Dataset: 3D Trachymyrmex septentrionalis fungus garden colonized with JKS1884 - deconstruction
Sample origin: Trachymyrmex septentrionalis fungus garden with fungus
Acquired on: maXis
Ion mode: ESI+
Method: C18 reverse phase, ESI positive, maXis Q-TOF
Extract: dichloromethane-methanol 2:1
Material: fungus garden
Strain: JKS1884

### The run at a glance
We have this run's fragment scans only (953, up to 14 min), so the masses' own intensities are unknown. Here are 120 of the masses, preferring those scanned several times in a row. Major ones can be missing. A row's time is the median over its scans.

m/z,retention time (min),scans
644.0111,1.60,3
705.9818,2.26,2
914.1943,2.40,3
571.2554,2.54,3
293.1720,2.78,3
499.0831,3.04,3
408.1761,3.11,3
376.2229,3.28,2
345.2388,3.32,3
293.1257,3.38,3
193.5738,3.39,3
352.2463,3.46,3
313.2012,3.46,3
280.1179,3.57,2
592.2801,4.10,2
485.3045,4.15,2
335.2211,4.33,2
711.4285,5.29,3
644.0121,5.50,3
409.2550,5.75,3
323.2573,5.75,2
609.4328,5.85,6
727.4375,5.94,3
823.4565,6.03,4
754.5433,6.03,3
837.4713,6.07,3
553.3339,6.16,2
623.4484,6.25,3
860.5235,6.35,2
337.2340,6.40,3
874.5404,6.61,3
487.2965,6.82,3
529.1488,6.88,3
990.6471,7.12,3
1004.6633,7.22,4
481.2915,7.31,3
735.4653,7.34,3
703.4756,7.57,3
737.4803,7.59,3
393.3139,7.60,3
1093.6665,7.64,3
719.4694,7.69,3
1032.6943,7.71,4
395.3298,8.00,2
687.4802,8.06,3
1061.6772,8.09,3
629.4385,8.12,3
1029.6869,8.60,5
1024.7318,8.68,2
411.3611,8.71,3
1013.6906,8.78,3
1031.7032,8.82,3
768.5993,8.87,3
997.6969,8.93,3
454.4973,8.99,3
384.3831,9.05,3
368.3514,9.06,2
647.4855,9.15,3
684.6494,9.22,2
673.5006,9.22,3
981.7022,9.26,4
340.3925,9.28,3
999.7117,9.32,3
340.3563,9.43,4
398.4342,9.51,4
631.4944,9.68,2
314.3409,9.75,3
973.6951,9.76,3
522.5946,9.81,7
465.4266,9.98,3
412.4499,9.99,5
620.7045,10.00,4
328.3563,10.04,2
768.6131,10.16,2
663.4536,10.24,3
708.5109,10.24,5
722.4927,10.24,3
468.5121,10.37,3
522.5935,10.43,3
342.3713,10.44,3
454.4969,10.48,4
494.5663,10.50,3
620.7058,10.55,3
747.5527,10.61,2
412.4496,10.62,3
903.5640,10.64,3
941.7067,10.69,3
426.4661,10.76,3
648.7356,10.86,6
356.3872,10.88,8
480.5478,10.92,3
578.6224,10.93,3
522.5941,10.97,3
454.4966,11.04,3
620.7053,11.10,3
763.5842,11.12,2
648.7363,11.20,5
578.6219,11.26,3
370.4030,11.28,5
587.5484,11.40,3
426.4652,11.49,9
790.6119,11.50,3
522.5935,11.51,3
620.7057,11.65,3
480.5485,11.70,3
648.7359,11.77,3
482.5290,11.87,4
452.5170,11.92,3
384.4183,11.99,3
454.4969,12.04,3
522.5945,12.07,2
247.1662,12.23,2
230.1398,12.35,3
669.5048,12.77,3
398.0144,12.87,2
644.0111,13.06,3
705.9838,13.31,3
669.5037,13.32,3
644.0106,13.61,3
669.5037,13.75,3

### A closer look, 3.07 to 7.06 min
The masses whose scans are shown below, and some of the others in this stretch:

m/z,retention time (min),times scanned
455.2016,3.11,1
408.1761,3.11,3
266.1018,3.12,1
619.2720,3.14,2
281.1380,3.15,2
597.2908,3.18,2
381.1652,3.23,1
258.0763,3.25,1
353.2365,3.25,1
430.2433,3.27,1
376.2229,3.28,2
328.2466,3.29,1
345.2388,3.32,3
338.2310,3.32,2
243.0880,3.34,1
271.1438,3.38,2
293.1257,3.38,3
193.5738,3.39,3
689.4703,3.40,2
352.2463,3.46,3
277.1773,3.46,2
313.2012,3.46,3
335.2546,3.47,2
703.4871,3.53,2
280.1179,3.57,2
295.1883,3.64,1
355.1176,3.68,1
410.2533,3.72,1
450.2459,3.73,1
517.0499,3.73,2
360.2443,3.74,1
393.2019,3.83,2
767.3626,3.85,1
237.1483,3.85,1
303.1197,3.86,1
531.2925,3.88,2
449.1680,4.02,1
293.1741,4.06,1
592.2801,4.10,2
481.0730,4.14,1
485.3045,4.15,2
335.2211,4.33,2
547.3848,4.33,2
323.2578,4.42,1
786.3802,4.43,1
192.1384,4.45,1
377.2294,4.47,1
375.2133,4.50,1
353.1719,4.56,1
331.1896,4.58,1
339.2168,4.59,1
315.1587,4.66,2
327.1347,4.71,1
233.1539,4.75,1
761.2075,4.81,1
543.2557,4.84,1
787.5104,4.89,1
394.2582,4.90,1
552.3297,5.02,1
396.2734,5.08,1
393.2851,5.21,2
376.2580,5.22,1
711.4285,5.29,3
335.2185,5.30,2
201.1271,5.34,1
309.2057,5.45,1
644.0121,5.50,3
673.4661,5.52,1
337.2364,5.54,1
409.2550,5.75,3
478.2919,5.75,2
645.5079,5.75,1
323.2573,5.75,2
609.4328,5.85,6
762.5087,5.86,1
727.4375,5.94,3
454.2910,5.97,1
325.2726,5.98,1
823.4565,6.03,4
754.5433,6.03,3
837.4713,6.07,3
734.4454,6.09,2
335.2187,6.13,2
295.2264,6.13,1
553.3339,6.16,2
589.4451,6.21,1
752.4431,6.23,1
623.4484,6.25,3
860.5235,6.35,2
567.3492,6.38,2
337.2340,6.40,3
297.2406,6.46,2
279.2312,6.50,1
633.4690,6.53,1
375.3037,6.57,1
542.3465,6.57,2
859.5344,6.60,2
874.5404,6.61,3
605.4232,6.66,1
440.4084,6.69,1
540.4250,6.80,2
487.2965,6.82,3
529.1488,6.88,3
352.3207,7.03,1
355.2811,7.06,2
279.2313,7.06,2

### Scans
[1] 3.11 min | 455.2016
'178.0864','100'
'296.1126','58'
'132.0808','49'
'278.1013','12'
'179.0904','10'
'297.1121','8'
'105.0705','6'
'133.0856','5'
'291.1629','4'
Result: Low-mass fragments fit 132.0808 C9H10N+, 105.0705 C8H9+.

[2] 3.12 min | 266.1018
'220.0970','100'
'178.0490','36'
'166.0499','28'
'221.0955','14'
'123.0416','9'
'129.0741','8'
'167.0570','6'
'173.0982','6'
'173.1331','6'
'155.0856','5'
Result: The ion is C13H16NO5+. This scan alone may not settle the call.
Fragment ions:
220.0970 = C12H14NO3+ loss of CH2O2
166.0499 = C8H8NO3+
155.0856 = C12H11+

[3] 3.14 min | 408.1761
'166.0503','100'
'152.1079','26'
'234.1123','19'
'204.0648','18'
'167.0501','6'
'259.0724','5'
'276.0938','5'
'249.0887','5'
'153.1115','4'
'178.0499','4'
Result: Tentative composition C19H26N3O7+.
Fragment ions:
259.0724 = C13H11N2O4+
249.0887 = C12H13N2O4+
234.1123 = C13H16NO3+
204.0648 = C11H10NO3+
178.0499 = C9H8NO3+
167.0501 = C12H7O+
166.0503 = C8H8NO3+
152.1079 = C9H14NO+

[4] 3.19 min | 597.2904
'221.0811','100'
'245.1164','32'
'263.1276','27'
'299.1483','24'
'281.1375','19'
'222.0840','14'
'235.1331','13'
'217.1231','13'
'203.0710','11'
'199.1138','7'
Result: Tentative composition C30H45O12+.
Fragment ions:
299.1483 = C15H23O6+
281.1375 = C15H21O5+
263.1276 = C15H19O4+
245.1164 = C15H17O3+
235.1331 = C14H19O3+
221.0811 = C12H13O4+
217.1231 = C14H17O2+
203.0710 = C12H11O3+

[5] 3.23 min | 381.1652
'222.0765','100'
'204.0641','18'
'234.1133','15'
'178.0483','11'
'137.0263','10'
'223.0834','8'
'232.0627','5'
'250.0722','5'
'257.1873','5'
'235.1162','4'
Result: C18H25N2O7+; most likely C18H24N2O7 as [M+H]+. No structure assigned. Class: Carboxylic acids and derivatives.
Fragment ions:
250.0722 = C12H12NO5+
234.1133 = C13H16NO3+
222.0765 = C11H12NO4+

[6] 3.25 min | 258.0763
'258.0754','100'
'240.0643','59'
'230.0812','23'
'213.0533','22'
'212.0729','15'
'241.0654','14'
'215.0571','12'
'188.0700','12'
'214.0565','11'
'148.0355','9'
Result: Tentative composition C14H12NO4+. This scan alone may not settle the call.

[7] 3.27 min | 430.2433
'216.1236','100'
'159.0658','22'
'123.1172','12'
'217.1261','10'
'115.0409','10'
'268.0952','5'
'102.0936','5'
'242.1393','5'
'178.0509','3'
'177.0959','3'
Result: Likely COC(=O)CCC(=O)OCCN1C(C)(C)CC(OC(=O)CCC(=O)OC)CC1(C)C (C21H35NO8, [M+H]+). Class: Carboxylic acids and derivatives.
Fragment ions:
242.1393 = C12H20NO4+
216.1236 = C10H18NO4+
159.0658 = C7H11O4+ from *CCOC(=O)CCC(=O)OC
123.1172 = C9H15+
115.0409 = C8H5N+•
Ranked candidates for C21H35NO8 [M+H]+:
0.76 COC(=O)CCC(=O)OCCN1C(C)(C)CC(OC(=O)CCC(=O)OC)CC1(C)C
0.24 something else

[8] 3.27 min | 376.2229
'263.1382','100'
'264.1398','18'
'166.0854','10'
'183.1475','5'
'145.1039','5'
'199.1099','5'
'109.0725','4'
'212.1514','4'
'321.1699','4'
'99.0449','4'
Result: Tentative composition C20H30N3O4+.
Fragment ions:
263.1382 = C14H19N2O3+
Ranked candidates for C20H29N3O4 [M+H]+:
0.20 Leu-Pro-Phe, CC(C)CC(N)C(=O)N1CCCC1C(=O)NC(Cc1ccccc1)C(=O)O
0.17 Ile-Pro-Phe, CCC(C)C(N)C(=O)N1CCCC1C(=O)NC(Cc1ccccc1)C(=O)O
0.06 CC(C)CC(N)C(=O)N1CCC(C(=O)NC(C(=O)O)c2ccccc2)CC1
0.57 something else

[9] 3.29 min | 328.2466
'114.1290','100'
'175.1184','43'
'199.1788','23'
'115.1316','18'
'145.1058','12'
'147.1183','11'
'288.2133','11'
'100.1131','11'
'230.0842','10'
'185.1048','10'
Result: Tentative composition C18H34NO4+. This scan alone may not settle the call.

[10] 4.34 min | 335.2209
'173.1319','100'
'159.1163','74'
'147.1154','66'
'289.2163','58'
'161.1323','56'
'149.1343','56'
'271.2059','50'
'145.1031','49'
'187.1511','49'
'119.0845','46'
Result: C20H31O4+; most likely C20H30O4 as [M+H]+. No structure assigned.
Fragment ions:
289.2163 = C19H29O2+ loss of CH2O2
271.2059 = C19H27O+ loss of CH2O2 + H2O
173.1319 = C13H17+
161.1323 = C12H17+
159.1163 = C12H15+
Ranked candidates for C20H30O4 [M+H]+:
0.20 C=CC1(C)CC(O)C2(CCC3C(C)(C(=O)O)CCCC3(C)C2=O)C1
0.11 Agathic acid, C=C1CCC2C(C)(C(=O)O)CCCC2(C)C1CCC(C)=CC(=O)O
0.69 something else

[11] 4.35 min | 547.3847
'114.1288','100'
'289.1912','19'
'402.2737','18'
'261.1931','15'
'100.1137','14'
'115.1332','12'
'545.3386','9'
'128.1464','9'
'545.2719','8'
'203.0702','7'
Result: Tentative composition C30H51N4O5+.
Fragment ions:
402.2737 = C23H36N3O3+
289.1912 = C17H25N2O2+
261.1931 = C11H25N4O3+
203.0702 = C12H11O3+
114.1288 = C7H16N+

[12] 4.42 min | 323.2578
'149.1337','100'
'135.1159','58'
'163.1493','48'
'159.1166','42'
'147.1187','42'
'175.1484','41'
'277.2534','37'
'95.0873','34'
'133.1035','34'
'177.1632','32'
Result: The ion is C20H35O3+.

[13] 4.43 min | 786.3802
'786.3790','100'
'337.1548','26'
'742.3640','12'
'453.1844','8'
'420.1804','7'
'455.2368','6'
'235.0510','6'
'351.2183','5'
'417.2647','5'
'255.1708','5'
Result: Tentative composition C39H53N7NaO9+. This scan alone may not settle the call.
Fragment ions:
786.3790 = C39H53N7NaO9+ precursor
742.3640 = C38H51N6NaO8+•
255.1708 = C13H23N2O3+
Ranked candidates for C39H53N7O9 [M+Na]+:
0.10 Talaromin A, CCC(C)C1NC(=O)C(C)NC(=O)C(C(C)O)NC(=O)C(Cc2ccc(O)cc2)NC(=O)C(C(C)C)NC(=O)c2ccccc2NC(=O)C2CCCN2C1=O
0.90 something else

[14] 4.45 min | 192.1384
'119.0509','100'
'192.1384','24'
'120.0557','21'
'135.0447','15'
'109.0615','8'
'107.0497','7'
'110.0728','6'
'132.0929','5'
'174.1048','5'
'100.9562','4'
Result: The ion is C12H18NO+. This scan alone may not settle the call. Some main peaks are unassigned, so the spectrum may be mixed.

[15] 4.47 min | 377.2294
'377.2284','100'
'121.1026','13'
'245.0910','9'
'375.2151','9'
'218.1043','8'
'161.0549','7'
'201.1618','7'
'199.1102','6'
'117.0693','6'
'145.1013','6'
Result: Tentative composition C20H34NaO5+.

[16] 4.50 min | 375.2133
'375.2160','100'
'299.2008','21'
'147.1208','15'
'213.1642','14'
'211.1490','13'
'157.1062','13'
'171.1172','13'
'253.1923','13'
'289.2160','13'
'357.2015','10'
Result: The ion is C20H32NaO5+.

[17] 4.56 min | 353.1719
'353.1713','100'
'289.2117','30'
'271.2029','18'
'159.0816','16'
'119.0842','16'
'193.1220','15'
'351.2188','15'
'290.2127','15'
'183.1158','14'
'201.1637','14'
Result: Tentative composition C20H26NaO4+.

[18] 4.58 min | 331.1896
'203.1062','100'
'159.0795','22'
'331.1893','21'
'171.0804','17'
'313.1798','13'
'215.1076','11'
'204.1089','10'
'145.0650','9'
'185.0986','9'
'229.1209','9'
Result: [M+H]+ of C20H26O4; probably 15-Hydroxy-7-oxodehydroabietic acid, CC(C)(O)c1ccc2c(c1)C(=O)CC1C(C)(C(=O)O)CCCC21C or a near isomer. Class: Prenol lipids.
Fragment ions:
331.1893 = C20H27O4+ precursor
313.1798 = C20H25O3+ loss of H2O
215.1076 = C14H15O2+
203.1062 = C13H15O2+
171.0804 = C12H11O+
145.0650 = C10H9O+
Ranked candidates for C20H26O4 [M+H]+:
0.31 15-Hydroxy-7-oxodehydroabietic acid, CC(C)(O)c1ccc2c(c1)C(=O)CC1C(C)(C(=O)O)CCCC21C
0.69 something else

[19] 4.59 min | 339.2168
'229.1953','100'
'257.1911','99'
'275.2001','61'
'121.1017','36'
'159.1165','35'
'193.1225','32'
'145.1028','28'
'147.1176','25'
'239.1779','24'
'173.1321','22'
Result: C19H31O5+; most likely C19H30O5 as [M+H]+. No structure assigned.
Fragment ions:
275.2001 = C18H27O2+ loss of CH2O2 + H2O
257.1911 = C18H25O+
229.1953 = C17H25+
193.1225 = C12H17O2+
173.1321 = C13H17+
159.1165 = C12H15+
147.1176 = C11H15+
121.1017 = C9H13+

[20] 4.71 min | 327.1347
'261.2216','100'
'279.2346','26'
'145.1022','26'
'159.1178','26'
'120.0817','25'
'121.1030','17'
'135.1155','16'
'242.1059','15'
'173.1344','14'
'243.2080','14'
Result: Tentative composition C18H19N2O4+. This scan alone may not settle the call. Some main peaks are unassigned, so the spectrum may be mixed.

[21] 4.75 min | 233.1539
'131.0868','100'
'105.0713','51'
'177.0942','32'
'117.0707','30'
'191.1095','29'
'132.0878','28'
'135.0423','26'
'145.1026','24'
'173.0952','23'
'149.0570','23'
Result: Low-mass fragments fit 117.0707 C9H9+.

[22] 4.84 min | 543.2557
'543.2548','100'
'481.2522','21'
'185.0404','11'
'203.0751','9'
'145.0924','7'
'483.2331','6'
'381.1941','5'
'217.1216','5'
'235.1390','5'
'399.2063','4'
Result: The ion is C28H40NaO9+. This ion alone may not settle the call.

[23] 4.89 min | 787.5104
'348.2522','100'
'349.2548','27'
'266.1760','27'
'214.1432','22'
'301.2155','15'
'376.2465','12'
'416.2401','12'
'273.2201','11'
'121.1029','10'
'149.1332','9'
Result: C44H71N2O10+; most likely C22H35NO5 as [2M+H]+. No structure assigned. This ion alone may not settle the call.
Fragment ions:
416.2401 = C31H30N+
348.2522 = C21H34NO3+
301.2155 = C20H29O2+
266.1760 = C15H24NO3+
214.1432 = C11H20NO3+
149.1332 = C11H17+

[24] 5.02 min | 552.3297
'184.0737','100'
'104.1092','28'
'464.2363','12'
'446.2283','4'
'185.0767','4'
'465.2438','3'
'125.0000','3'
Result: Tentative composition C26H51NO9P+. This scan alone may not settle the call.
Fragment ions:
184.0737 = C5H15NO4P+

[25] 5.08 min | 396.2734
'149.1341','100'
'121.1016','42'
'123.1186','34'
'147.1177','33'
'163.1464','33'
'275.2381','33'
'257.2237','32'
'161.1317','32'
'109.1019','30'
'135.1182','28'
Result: The ion is C22H38NO5+. This scan alone may not settle the call. Some main peaks are unassigned, so the spectrum may be mixed.

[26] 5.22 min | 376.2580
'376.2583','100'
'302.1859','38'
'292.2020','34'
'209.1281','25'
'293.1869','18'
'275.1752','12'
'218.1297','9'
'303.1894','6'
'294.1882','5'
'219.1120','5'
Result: Likely CC(C)(C)C(=O)Nc1cc(NC(=O)C(C)(C)C)cc(NC(=O)C(C)(C)C)c1 (C21H33N3O3, [M+H]+). Class: Benzene and substituted derivatives.
Fragment ions:
376.2583 = C21H34N3O3+ precursor
302.1859 = C17H24N3O2+ loss of C4H10O
293.1869 = C16H25N2O3+ loss of C5H9N
292.2020 = C16H26N3O2+ from *Nc1cc(NC(=O)C(C)(C)C)cc(NC(=O)C(C)(C)C)c1
275.1752 = C16H23N2O2+ from *c1cc(NC(=O)C(C)(C)C)cc(NC(=O)C(C)(C)C)c1
219.1120 = C12H15N2O2+
218.1297 = C12H16N3O+
209.1281 = C11H17N2O2+
Ranked candidates for C21H33N3O3 [M+H]+:
0.71 CC(C)(C)C(=O)Nc1cc(NC(=O)C(C)(C)C)cc(NC(=O)C(C)(C)C)c1
0.29 something else

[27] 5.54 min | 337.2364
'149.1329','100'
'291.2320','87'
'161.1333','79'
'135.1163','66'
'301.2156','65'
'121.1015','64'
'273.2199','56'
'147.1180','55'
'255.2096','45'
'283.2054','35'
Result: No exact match. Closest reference: 1-Naphthalenepentanoic acid, decahydro-5-(methoxycarbonyl)-beta,5,8a-trimethyl-2-methylene-, C=C1CCC2C(C)(C(=O)OC)CCCC2(C)C1CCC(C)CC(=O)O ([M+H]+ 351.2530), shifted by -14.0157 (-CH2). That gives C20H32O4 ([M+H]+). The link is tentative.
Fragment ions:
301.2156 = C20H29O2+ loss of 2 H2O
291.2320 = C19H31O2+ loss of CH2O2
283.2054 = C20H27O+ loss of 3 H2O
161.1333 = C12H17+
149.1329 = C11H17+
147.1180 = C11H15+
135.1163 = C10H15+
121.1015 = C9H13+

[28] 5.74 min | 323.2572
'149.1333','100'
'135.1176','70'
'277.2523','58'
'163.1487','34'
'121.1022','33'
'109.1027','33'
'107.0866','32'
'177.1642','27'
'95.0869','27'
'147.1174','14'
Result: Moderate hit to Imbricatolic Acid, C=C1CCC2C(C)(C(=O)O)CCCC2(C)C1CCC(C)CCO; C20H34O3 as [M+H]+. The formula is firmer than the structure. Class: Lipids and lipid-like molecules / Prenol lipids.
Fragment ions:
277.2523 = C19H33O+ loss of CH2O2
177.1642 = C13H21+
163.1487 = C12H19+
149.1333 = C11H17+
147.1174 = C11H15+
135.1176 = C10H15+
121.1022 = C9H13+
107.0866 = C8H11+

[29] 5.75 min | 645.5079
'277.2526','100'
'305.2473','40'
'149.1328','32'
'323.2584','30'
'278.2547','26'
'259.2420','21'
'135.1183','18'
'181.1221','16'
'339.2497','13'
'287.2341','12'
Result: Elutes with scan 28, and together they fit one molecule, C20H34O3, as [M+H]+ there and [2M+H]+ here. So this ion is probably C40H69O6+.
Fragment ions:
323.2584 = C20H35O3+
305.2473 = C20H33O2+
277.2526 = C19H33O+
259.2420 = C19H31+
181.1221 = C11H17O2+
149.1328 = C11H17+

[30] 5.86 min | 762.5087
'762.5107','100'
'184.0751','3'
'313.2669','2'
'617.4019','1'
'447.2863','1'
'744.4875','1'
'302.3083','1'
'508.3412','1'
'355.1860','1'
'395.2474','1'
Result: The ion is best explained as C43H73NO8P+.
Fragment ions:
762.5107 = C43H73NO8P+ precursor
447.2863 = C23H44O6P+
395.2474 = C25H33NO3+•
184.0751 = C12H10NO+

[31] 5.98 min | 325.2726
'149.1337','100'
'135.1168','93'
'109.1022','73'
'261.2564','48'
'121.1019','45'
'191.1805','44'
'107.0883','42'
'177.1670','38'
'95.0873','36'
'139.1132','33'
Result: C20H37O3+; most likely C20H36O3 as [M+H]+. No structure assigned.
Fragment ions:
191.1805 = C14H23+
149.1337 = C11H17+
135.1168 = C10H15+
121.1019 = C9H13+
109.1022 = C8H13+

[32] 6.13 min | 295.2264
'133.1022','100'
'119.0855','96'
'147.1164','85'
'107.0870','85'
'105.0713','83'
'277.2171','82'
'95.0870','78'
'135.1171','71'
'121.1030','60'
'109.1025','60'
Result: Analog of 11-Hydroxydrim-7-en-6-one (CC1=CC(=O)C2C(C)(C)CCCC2(C)C1CO); mass difference +58.0419, +C3H6O. Formula C18H30O3, [M+H]+. Treat the relationship as a lead only.
Fragment ions:
277.2171 = C18H29O2+ loss of H2O
147.1164 = C11H15+
135.1171 = C10H15+
133.1022 = C10H13+
119.0855 = C9H11+

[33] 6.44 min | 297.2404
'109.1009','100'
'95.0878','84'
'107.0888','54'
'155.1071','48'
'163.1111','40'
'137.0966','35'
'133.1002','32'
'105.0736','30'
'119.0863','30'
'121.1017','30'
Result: The ion is C18H33O3+.

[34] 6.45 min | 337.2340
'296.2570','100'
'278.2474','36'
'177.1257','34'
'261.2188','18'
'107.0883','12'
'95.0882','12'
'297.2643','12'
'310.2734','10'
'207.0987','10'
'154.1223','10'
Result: Tentative composition C18H34NaO4+. This scan alone may not settle the call. Some main peaks are unassigned, so the spectrum may be mixed.

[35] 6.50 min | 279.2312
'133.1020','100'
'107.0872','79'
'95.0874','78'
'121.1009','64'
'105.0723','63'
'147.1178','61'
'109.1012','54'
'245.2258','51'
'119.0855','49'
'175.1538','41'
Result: The ion is C18H31O2+.

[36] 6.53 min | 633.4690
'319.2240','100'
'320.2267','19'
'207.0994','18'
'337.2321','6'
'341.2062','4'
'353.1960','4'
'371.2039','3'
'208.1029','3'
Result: Tentative composition C36H66NaO7+. This ion alone may not settle the call.
Fragment ions:
319.2240 = C18H32NaO3+
207.0994 = C10H16NaO3+

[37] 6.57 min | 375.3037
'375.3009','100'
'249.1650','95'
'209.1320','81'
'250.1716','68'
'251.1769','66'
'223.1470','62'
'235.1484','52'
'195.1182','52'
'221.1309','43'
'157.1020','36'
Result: Formula candidates: C28H39+, score 0.77. Under C28H39+: fragments: 249.1650 C19H21+, 235.1484 C18H19+, 209.1320 C16H17+, 195.1182 C15H15+, 157.1020 C12H13+.

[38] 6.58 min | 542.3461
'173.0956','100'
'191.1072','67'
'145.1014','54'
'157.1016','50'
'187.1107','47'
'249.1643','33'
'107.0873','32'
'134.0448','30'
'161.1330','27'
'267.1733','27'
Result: Tentative composition C32H48NO6+. This scan alone may not settle the call.
Fragment ions:
267.1733 = C19H23O+
249.1643 = C19H21+
191.1072 = C12H15O2+
173.0956 = C12H13O+
161.1330 = C12H17+
157.1016 = C12H13+
145.1014 = C11H13+
134.0448 = C4H8NO4+

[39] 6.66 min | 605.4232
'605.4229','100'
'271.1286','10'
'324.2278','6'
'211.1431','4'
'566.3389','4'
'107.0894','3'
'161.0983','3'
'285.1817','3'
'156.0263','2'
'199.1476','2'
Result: Unknown.

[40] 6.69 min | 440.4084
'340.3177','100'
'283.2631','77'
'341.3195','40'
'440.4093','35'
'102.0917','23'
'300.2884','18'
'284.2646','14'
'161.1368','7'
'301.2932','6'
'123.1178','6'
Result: C27H54NO3+; most likely C27H53NO3 as [M+H]+. No structure assigned. This scan alone may not settle the call.
Fragment ions:
440.4093 = C27H54NO3+ precursor
283.2631 = C18H35O2+
123.1178 = C9H15+
102.0917 = C5H12NO+
Ranked candidates for C27H53NO3 [M+H]+:
0.18 CCCCCCCCCCCCCCCC(=O)OCCN1C(C)(C)CC(O)CC1(C)C (in silico)
0.82 something else

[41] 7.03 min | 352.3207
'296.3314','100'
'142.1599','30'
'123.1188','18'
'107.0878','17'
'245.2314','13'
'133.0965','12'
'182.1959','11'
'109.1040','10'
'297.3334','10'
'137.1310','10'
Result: The ion is C22H42NO2+.
Fragment ions:
296.3314 = C20H42N+ loss of C2O2
142.1599 = C9H20N+

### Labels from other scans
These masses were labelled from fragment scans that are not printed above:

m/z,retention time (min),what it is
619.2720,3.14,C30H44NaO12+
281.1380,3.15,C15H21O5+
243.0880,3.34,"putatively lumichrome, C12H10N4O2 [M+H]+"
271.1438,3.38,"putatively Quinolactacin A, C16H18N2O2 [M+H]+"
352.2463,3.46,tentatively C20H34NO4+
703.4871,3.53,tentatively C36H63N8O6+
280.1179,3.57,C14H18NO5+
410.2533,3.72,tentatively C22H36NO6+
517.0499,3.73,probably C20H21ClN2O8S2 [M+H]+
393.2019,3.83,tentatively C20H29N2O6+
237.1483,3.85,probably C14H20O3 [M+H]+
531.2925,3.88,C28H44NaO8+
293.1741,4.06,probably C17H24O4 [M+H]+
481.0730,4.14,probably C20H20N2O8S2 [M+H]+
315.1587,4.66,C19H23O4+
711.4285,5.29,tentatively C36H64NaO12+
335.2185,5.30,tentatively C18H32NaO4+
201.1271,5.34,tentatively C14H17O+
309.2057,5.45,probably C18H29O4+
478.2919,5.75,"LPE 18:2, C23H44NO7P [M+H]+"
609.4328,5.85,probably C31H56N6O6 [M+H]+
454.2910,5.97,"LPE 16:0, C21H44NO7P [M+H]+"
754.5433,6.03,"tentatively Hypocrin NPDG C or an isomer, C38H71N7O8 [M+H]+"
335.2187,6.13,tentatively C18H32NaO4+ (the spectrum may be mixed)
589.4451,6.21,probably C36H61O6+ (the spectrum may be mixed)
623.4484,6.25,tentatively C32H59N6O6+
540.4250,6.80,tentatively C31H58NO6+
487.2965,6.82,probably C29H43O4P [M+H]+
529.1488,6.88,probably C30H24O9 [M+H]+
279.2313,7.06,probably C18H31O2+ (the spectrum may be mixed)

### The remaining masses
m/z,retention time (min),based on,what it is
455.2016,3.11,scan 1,unassigned
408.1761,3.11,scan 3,tentatively C19H26N3O7+
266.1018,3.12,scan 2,probably C13H16NO5+
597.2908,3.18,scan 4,tentatively C30H45O12+
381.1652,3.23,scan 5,probably C18H24N2O7 [M+H]+
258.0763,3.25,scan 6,tentatively C14H12NO4+
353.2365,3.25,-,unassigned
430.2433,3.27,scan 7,"likely COC(=O)CCC(=O)OCCN1C(C)(C)CC(OC(=O)CCC(=O)OC)CC1(C)C, C21H35NO8 [M+H]+, usually a lab contaminant"
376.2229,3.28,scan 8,tentatively C20H30N3O4+
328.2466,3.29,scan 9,tentatively C18H34NO4+
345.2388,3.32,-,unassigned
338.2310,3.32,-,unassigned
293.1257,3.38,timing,probably [M+Na]+ of the molecule that gives 271.1438 (putatively Quinolactacin A)
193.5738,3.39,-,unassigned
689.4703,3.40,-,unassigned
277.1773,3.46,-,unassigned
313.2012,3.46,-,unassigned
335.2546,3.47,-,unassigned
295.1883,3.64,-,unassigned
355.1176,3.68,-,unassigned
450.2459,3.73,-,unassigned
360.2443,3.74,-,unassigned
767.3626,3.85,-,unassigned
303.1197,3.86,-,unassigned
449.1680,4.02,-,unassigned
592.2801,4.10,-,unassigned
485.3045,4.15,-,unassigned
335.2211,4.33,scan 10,probably C20H30O4 [M+H]+
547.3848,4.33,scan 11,tentatively C30H51N4O5+
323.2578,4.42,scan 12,probably C20H35O3+
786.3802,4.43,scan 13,tentatively C39H53N7NaO9+
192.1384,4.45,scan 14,probably C12H18NO+ (the spectrum may be mixed)
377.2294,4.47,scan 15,tentatively C20H34NaO5+
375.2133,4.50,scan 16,probably C20H32NaO5+
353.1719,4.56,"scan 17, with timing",probably [M+Na]+ of the molecule that gives 331.1896 (likely 15-Hydroxy-7-oxodehydroabietic acid or an isomer)
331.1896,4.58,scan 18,"likely 15-Hydroxy-7-oxodehydroabietic acid or an isomer, C20H26O4 [M+H]+"
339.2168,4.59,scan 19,probably C19H30O5 [M+H]+
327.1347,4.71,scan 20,tentatively C18H19N2O4+ (the spectrum may be mixed)
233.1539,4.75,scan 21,unassigned
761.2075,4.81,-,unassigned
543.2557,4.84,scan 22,probably C28H40NaO9+
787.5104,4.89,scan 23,probably C22H35NO5 [2M+H]+
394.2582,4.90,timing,probably [M+H]+ of the molecule that gives 787.5104 (C22H35NO5)
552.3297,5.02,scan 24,tentatively C26H51NO9P+
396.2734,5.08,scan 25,probably C22H38NO5+ (the spectrum may be mixed)
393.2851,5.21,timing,"probably [M+NH4]+ of the molecule that gives 376.2580 (C21H33N3O3), usually a lab contaminant"
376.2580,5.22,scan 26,"likely CC(C)(C)C(=O)Nc1cc(NC(=O)C(C)(C)C)cc(NC(=O)C(C)(C)C)c1, C21H33N3O3 [M+H]+, usually a lab contaminant"
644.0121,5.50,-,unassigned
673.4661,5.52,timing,probably [2M+H]+ of the molecule that gives 337.2364 (C20H32O4)
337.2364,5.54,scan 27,probably C20H32O4 [M+H]+
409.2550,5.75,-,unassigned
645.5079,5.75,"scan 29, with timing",probably [2M+H]+ of the molecule that gives 323.2573 (tentatively Imbricatolic Acid or an isomer)
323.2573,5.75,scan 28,"tentatively Imbricatolic Acid or an isomer, C20H34O3 [M+H]+"
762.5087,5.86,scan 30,C43H73NO8P+
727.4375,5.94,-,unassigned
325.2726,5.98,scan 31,probably C20H36O3 [M+H]+
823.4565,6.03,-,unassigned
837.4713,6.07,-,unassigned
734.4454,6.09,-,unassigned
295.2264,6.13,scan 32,probably C18H30O3 [M+H]+
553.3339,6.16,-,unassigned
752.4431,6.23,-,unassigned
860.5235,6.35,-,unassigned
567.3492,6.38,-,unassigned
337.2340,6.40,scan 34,tentatively C18H34NaO4+ (the spectrum may be mixed)
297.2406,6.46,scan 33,probably C18H33O3+
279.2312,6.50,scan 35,probably C18H31O2+
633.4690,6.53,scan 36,tentatively C36H66NaO7+
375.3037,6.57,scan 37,unassigned
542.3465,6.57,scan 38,tentatively C32H48NO6+
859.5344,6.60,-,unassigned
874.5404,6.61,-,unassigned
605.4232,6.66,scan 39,unassigned
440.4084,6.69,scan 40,probably C27H53NO3 [M+H]+
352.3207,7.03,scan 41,C22H42NO2+
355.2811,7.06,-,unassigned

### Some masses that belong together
- At 3.38 min, 2 masses probably come from one molecule, putatively Quinolactacin A (C16H18N2O2): 271.1438 [M+H]+ and 293.1257 [M+Na]+.
- At 4.58 min, 2 masses probably come from one molecule, likely 15-Hydroxy-7-oxodehydroabietic acid or an isomer (C20H26O4): 331.1896 [M+H]+ and 353.1719 [M+Na]+.
- At 4.89 min, 2 masses probably come from one molecule, C22H35NO5: 787.5104 [2M+H]+ and 394.2582 [M+H]+.
- At 5.22 min, 2 masses probably come from one molecule, likely CC(C)(C)C(=O)Nc1cc(NC(=O)C(C)(C)C)cc(NC(=O)C(C)(C)C)c1 (C21H33N3O3), usually a lab contaminant: 376.2580 [M+H]+ and 393.2851 [M+NH4]+.
- At 5.54 min, 2 masses probably come from one molecule, C20H32O4: 337.2364 [M+H]+ and 673.4661 [2M+H]+.
- At 5.75 min, 2 masses probably come from one molecule, tentatively Imbricatolic Acid or an isomer (C20H34O3): 323.2573 [M+H]+ and 645.5079 [2M+H]+.